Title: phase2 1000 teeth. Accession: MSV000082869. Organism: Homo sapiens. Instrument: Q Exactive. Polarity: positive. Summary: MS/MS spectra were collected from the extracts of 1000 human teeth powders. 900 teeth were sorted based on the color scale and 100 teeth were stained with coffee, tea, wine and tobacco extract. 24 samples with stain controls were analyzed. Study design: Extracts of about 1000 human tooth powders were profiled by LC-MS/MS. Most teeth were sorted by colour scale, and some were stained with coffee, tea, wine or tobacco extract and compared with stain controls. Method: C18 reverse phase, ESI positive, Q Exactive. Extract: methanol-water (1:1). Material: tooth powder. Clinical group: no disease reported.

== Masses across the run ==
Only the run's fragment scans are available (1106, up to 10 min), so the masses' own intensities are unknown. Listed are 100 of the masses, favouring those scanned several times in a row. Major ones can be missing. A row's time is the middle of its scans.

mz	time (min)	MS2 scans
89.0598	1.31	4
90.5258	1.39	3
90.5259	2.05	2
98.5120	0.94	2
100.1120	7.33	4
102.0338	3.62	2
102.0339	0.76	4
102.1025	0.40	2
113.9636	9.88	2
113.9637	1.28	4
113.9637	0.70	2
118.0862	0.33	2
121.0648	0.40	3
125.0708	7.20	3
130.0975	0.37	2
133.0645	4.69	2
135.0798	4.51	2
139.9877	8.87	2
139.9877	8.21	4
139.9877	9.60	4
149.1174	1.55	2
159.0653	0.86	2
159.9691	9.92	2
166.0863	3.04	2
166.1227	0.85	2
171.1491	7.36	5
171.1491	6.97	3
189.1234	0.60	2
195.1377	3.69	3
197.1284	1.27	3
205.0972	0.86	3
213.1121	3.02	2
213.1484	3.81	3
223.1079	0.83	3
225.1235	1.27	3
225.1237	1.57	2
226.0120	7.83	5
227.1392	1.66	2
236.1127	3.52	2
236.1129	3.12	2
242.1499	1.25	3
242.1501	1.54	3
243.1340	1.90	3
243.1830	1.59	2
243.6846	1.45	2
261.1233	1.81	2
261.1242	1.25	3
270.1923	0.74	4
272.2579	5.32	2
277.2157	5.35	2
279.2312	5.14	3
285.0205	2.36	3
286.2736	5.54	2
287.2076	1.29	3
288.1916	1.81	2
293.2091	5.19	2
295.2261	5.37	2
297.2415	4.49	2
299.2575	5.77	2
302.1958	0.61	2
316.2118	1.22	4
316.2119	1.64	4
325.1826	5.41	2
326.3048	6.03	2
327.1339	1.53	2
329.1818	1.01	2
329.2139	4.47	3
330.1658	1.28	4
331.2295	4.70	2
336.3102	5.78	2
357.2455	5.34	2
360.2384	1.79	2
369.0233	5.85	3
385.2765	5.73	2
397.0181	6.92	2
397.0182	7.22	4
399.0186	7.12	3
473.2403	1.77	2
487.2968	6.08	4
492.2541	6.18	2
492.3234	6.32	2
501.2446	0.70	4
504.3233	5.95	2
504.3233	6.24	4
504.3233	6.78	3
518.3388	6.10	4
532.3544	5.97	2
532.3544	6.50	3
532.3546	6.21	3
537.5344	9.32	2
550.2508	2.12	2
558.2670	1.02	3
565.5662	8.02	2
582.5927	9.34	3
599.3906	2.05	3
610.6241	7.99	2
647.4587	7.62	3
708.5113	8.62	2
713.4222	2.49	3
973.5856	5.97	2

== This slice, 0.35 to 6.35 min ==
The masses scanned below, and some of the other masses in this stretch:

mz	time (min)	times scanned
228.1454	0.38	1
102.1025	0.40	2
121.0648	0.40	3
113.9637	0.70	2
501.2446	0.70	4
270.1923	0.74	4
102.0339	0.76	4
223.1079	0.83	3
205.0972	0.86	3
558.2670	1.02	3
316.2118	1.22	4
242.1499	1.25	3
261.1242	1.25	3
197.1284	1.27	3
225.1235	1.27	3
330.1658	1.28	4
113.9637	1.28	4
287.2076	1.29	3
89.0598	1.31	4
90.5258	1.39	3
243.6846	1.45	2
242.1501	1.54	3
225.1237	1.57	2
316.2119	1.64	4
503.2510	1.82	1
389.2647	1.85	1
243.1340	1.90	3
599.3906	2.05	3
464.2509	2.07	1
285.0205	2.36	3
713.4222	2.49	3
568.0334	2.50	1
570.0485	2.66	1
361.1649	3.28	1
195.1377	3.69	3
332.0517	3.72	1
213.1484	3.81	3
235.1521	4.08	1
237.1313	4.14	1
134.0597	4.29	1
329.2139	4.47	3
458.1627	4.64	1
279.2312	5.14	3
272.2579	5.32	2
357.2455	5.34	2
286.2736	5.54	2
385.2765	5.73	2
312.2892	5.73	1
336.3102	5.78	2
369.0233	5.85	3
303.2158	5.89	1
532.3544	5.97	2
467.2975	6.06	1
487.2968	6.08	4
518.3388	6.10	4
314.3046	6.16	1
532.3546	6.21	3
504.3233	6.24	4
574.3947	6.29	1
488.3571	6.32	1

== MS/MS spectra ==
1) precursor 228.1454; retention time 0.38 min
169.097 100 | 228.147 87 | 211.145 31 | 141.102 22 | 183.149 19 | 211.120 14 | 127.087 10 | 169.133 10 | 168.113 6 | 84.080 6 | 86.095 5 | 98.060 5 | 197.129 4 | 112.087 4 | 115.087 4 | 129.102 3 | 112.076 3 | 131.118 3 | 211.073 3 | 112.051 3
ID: Precursor loses NH3 to 211.120. Ion C9H18N5O2+, likely [M+H]+ of C9H17N5O2; structure open.
Candidates for C9H17N5O2 [M+H]+, with the chance of each:
  CC1NC(=O)C(CCCNC(=N)N)NC1=O (in silico) 13%
  other 87%

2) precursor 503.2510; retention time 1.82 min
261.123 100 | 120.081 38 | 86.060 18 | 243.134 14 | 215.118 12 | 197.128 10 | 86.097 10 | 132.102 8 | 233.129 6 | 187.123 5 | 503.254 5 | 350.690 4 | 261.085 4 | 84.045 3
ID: Small ions: 132.102 C6H14NO2+, 120.081 C8H10N+, 86.097 C5H12N+, 86.060 C4H8NO+. Possible markers: 120.081 (phenylalanine immonium). Formula candidates: C23H40N2O8P+ 0.17. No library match.

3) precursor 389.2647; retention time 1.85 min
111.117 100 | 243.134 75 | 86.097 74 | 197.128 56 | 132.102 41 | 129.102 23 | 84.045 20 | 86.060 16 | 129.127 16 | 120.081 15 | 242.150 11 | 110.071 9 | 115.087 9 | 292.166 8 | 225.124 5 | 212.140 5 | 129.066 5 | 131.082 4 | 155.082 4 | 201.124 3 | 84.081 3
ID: Small ions: 132.102 C6H14NO2+, 129.102 C6H13N2O+, 111.117 C8H15+, 86.097 C5H12N+, 84.045 C4H6NO+. Possible markers: 86.097 (leucine or isoleucine immonium), 84.045 (glutamate or glutamine fragment). Formula candidates: C19H37N2O6+ 0.52. Top candidate: [M+H]+ of C19H36N2O6. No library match.

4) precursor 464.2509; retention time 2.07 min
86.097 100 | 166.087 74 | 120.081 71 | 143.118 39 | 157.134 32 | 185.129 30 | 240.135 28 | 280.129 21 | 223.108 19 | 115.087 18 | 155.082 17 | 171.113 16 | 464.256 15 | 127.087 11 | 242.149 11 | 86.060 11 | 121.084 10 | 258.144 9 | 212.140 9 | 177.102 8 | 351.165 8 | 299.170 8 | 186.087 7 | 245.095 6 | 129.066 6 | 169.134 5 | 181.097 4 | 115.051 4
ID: Peaks explained: 166.087 C9H12NO2+, 120.081 C8H10N+, 86.097 C5H12N+. Tentative composition C22H34N5O6+.

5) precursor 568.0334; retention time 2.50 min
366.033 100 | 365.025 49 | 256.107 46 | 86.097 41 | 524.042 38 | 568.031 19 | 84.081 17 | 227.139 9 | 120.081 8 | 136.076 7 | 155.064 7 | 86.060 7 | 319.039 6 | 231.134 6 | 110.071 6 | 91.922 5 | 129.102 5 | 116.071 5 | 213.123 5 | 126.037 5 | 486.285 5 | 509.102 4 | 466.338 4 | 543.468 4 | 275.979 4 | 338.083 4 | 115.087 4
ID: Small ions: 136.076 C8H10NO+, 120.081 C8H10N+, 86.097 C5H12N+, 86.060 C4H8NO+, 84.081 C5H10N+. Possible markers: 86.097 (leucine or isoleucine immonium), 84.081 (lysine or pipecolate immonium). Formula: undetermined. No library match.

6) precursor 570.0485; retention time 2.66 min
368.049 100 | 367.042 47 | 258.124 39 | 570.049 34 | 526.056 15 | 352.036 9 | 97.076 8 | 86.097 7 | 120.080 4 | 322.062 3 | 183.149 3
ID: Small ions: 97.076 C5H9N2+, 86.097 C5H12N+. Formula: undetermined. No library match.

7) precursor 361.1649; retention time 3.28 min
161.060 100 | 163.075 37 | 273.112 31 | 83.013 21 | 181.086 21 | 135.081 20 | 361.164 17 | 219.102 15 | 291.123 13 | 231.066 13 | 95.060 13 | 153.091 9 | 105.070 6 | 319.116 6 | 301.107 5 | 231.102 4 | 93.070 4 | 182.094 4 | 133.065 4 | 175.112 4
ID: Tentative composition C20H25O6+.

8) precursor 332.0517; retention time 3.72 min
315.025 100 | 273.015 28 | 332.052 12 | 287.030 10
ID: Precursor loses NH3 to 315.025, CH3NO to 287.030. Ion C15H14N3O2S2+, likely [M+H]+ of C15H13N3O2S2; structure open.
Candidates for C15H13N3O2S2 [M+H]+, with the chance of each:
  N#Cc1c(-c2cccs2)cc(C2CC2)nc1S(=O)CC(N)=O (in silico) 4%
  N#Cc1c(-c2cccs2)cc(C2(O)CC2)nc1SCC(N)=O (in silico) 3%
  N#Cc1c(-c2cccs2)cc(C2CC2O)nc1SCC(N)=O (in silico) 3%
  other 90%

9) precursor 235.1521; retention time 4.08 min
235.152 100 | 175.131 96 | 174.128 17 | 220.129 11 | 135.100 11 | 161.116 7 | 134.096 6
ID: Precursor loses C2H4O2 to 175.131. Ion formula C14H20NO2+; adduct and structure open. What was isolated is the M+1 isotope of that ion.

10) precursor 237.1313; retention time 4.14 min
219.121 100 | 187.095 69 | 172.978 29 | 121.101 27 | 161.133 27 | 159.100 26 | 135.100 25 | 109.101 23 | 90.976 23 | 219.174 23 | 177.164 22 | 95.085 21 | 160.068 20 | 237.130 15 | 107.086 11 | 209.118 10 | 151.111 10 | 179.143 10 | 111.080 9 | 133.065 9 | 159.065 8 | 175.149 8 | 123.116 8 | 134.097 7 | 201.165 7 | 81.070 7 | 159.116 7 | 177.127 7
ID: Precursor loses H2O to 219.121. Ion formula C13H18NO3+; adduct and structure open. What was isolated is the M+1 isotope of that ion.

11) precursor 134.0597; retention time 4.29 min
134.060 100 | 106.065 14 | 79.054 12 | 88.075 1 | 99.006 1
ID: Precursor loses CO to 106.065. Ion C8H8NO+, likely [M+H]+ of C8H7NO; structure open.
Candidates, with the chance of each:
  2-Oxindole, O=C1Cc2ccccc2N1 as [M+H]+ 47%
  2,3-dihydroindol-7-one, O=C1C=CC=C2CCN=C12 as [M+H]+ 11%
  2-Amino-3-methylbenzoic acid, Cc1cccc(C(=O)O)c1N as [M+H-H2O]+ 8%
  other 34%

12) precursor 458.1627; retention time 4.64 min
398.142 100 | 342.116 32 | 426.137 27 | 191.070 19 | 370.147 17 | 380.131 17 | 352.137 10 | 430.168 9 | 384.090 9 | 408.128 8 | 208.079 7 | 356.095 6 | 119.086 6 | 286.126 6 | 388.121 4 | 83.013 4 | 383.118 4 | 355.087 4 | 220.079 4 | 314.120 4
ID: Precursor loses CH4O to 426.137, C2H4O2 to 398.142. Assigned ions: 398.142 C22H24NO4S+, 342.116 C19H20NO3S+. Ion C24H28NO6S+, likely [M+H]+ of C24H27NO6S; structure open.

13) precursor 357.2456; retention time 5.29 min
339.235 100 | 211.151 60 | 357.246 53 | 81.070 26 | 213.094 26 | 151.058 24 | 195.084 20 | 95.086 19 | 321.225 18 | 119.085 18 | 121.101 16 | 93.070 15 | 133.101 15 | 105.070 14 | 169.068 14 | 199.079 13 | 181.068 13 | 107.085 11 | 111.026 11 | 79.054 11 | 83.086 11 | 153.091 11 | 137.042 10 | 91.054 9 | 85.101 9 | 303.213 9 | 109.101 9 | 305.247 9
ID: Precursor loses H2O to 339.235, 2 H2O to 321.225. Tentative composition C20H37O3S+.

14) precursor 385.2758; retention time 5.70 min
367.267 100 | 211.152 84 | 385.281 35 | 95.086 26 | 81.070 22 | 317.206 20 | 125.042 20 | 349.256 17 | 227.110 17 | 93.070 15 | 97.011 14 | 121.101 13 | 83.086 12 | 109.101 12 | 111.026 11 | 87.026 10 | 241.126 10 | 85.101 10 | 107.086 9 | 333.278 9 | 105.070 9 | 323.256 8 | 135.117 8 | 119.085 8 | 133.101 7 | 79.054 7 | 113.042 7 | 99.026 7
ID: Precursor loses H2O to 367.267, 2 H2O to 349.256. Tentative composition C22H41O3S+.

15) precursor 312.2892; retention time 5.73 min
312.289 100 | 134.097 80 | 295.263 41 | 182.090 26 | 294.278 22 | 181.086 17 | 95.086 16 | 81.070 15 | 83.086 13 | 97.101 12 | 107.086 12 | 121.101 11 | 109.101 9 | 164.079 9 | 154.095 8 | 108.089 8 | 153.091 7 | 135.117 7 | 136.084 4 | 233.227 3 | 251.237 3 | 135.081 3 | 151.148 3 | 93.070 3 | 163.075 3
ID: Precursor loses NH3 to 295.263, H2O to 294.278. A weak lead: NAE 17:1, C19H37NO2, [M+H]+.

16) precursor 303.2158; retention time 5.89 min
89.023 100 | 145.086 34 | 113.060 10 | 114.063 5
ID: Tentative composition C16H31O5+.

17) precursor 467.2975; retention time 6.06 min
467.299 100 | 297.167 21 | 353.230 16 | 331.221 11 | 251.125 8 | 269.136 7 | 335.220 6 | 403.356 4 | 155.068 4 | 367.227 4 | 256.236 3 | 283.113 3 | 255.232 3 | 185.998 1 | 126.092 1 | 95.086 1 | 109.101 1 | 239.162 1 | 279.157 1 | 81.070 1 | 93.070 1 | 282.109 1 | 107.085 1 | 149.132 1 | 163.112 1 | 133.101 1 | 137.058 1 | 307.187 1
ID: Tentative composition C24H44NaO7+.
Candidates for C24H44O7 [M+Na]+, with the chance of each:
  Stearyl citrate, CCCCCCCCCCCCCCCCCCOC(=O)CC(O)(CC(=O)O)C(=O)O 7%
  Citric acid, 2-stearyl ester, CCCCCCCCCCCCCCCCCCOC(=O)C(O)(CC(=O)O)CC(=O)O 5%
  other 88%

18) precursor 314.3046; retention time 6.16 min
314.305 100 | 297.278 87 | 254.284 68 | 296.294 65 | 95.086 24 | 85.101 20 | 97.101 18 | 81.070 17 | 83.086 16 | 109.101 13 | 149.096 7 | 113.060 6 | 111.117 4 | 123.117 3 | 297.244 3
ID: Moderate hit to Heptadecanoyl Ethanolamide, CCCCCCCCCCCCCCCCC(=O)NCCO; C19H39NO2 as [M+H]+. The formula is firmer than the structure. In shorthand, NAE 17:0. Chain isomers are possible.

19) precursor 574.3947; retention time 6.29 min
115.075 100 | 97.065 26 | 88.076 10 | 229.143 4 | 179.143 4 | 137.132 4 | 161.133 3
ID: Tentative composition C30H56NO9+.

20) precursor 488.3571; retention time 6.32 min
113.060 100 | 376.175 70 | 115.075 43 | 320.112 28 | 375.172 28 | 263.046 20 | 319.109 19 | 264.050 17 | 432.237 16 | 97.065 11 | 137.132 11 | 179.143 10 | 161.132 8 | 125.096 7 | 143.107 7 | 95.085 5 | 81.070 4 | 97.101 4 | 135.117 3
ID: Small ions: 161.132 C12H17+, 143.107 C8H15O2+, 137.132 C10H17+, 115.075 C6H11O2+, 97.065 C6H9O+. Formula: undetermined. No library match.

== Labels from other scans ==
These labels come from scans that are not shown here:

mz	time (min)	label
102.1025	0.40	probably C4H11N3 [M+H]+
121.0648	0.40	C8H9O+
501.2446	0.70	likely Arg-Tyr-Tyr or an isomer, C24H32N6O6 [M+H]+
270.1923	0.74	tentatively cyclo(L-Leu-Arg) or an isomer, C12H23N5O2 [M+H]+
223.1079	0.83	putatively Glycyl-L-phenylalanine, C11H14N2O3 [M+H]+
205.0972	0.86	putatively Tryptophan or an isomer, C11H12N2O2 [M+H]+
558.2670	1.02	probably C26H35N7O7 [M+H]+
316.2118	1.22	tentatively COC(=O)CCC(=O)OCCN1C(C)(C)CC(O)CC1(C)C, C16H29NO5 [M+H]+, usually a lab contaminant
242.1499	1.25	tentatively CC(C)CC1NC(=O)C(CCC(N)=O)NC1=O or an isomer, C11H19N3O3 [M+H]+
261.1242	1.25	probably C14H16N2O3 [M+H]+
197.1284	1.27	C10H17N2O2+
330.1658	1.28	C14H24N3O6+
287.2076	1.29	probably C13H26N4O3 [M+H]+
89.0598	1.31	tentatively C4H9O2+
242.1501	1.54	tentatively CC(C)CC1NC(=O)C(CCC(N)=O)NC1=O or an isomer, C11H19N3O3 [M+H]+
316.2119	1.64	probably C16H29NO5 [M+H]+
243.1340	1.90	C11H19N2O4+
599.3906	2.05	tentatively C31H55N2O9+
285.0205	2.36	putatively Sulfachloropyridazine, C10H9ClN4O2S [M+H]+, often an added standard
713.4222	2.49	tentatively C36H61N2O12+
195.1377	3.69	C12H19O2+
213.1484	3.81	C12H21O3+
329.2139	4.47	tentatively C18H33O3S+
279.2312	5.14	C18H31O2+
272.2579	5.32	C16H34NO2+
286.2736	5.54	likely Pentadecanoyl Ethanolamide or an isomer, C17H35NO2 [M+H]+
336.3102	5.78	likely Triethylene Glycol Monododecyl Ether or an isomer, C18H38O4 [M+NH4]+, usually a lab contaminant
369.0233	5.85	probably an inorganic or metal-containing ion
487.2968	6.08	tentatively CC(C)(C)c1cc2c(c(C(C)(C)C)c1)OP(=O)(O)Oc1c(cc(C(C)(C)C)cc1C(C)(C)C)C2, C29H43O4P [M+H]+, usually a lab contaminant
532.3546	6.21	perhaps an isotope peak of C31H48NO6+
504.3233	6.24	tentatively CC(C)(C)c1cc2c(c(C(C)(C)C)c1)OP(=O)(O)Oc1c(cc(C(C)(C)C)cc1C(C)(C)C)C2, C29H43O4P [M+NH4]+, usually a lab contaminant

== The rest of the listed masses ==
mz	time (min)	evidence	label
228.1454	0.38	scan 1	probably C9H17N5O2 [M+H]+
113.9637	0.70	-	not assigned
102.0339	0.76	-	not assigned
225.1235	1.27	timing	probably [M+H-NH3]+ of the molecule that gives 242.1499 (tentatively CC(C)CC1NC(=O)C(CCC(N)=O)NC1=O or an isomer)
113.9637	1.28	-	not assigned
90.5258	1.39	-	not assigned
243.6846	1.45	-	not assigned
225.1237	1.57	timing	probably [M+H-NH3]+ of the molecule that gives 242.1501 (tentatively CC(C)CC1NC(=O)C(CCC(N)=O)NC1=O or an isomer)
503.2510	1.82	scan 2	not assigned
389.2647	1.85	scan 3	not assigned
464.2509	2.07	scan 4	tentatively C22H34N5O6+
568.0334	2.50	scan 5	not assigned
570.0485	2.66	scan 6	not assigned
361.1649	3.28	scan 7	tentatively C20H25O6+
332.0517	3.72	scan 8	probably C15H13N3O2S2 [M+H]+
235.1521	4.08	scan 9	perhaps an isotope peak of C14H20NO2+
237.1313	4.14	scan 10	perhaps an isotope peak of C13H18NO3+
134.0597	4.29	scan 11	probably C8H7NO [M+H]+
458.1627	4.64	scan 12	probably C24H27NO6S [M+H]+
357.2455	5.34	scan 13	tentatively C20H37O3S+
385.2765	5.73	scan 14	tentatively C22H41O3S+
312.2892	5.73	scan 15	tentatively NAE 17:1, C19H37NO2 [M+H]+, usually a lab contaminant
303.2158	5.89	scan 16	tentatively C16H31O5+
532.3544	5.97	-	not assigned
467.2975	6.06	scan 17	tentatively C24H44NaO7+
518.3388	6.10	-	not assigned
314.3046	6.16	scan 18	tentatively Heptadecanoyl Ethanolamide or an isomer, C19H39NO2 [M+H]+
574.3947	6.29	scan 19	tentatively C30H56NO9+
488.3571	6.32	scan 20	not assigned

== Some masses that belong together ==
- At 1.25 min, 2 masses probably come from one molecule, tentatively CC(C)CC1NC(=O)C(CCC(N)=O)NC1=O or an isomer (C11H19N3O3): 242.1499 [M+H]+ and 225.1235 [M+H-NH3]+.
- At 1.54 min, 2 masses probably come from one molecule, tentatively CC(C)CC1NC(=O)C(CCC(N)=O)NC1=O or an isomer (C11H19N3O3): 242.1501 [M+H]+ and 225.1237 [M+H-NH3]+.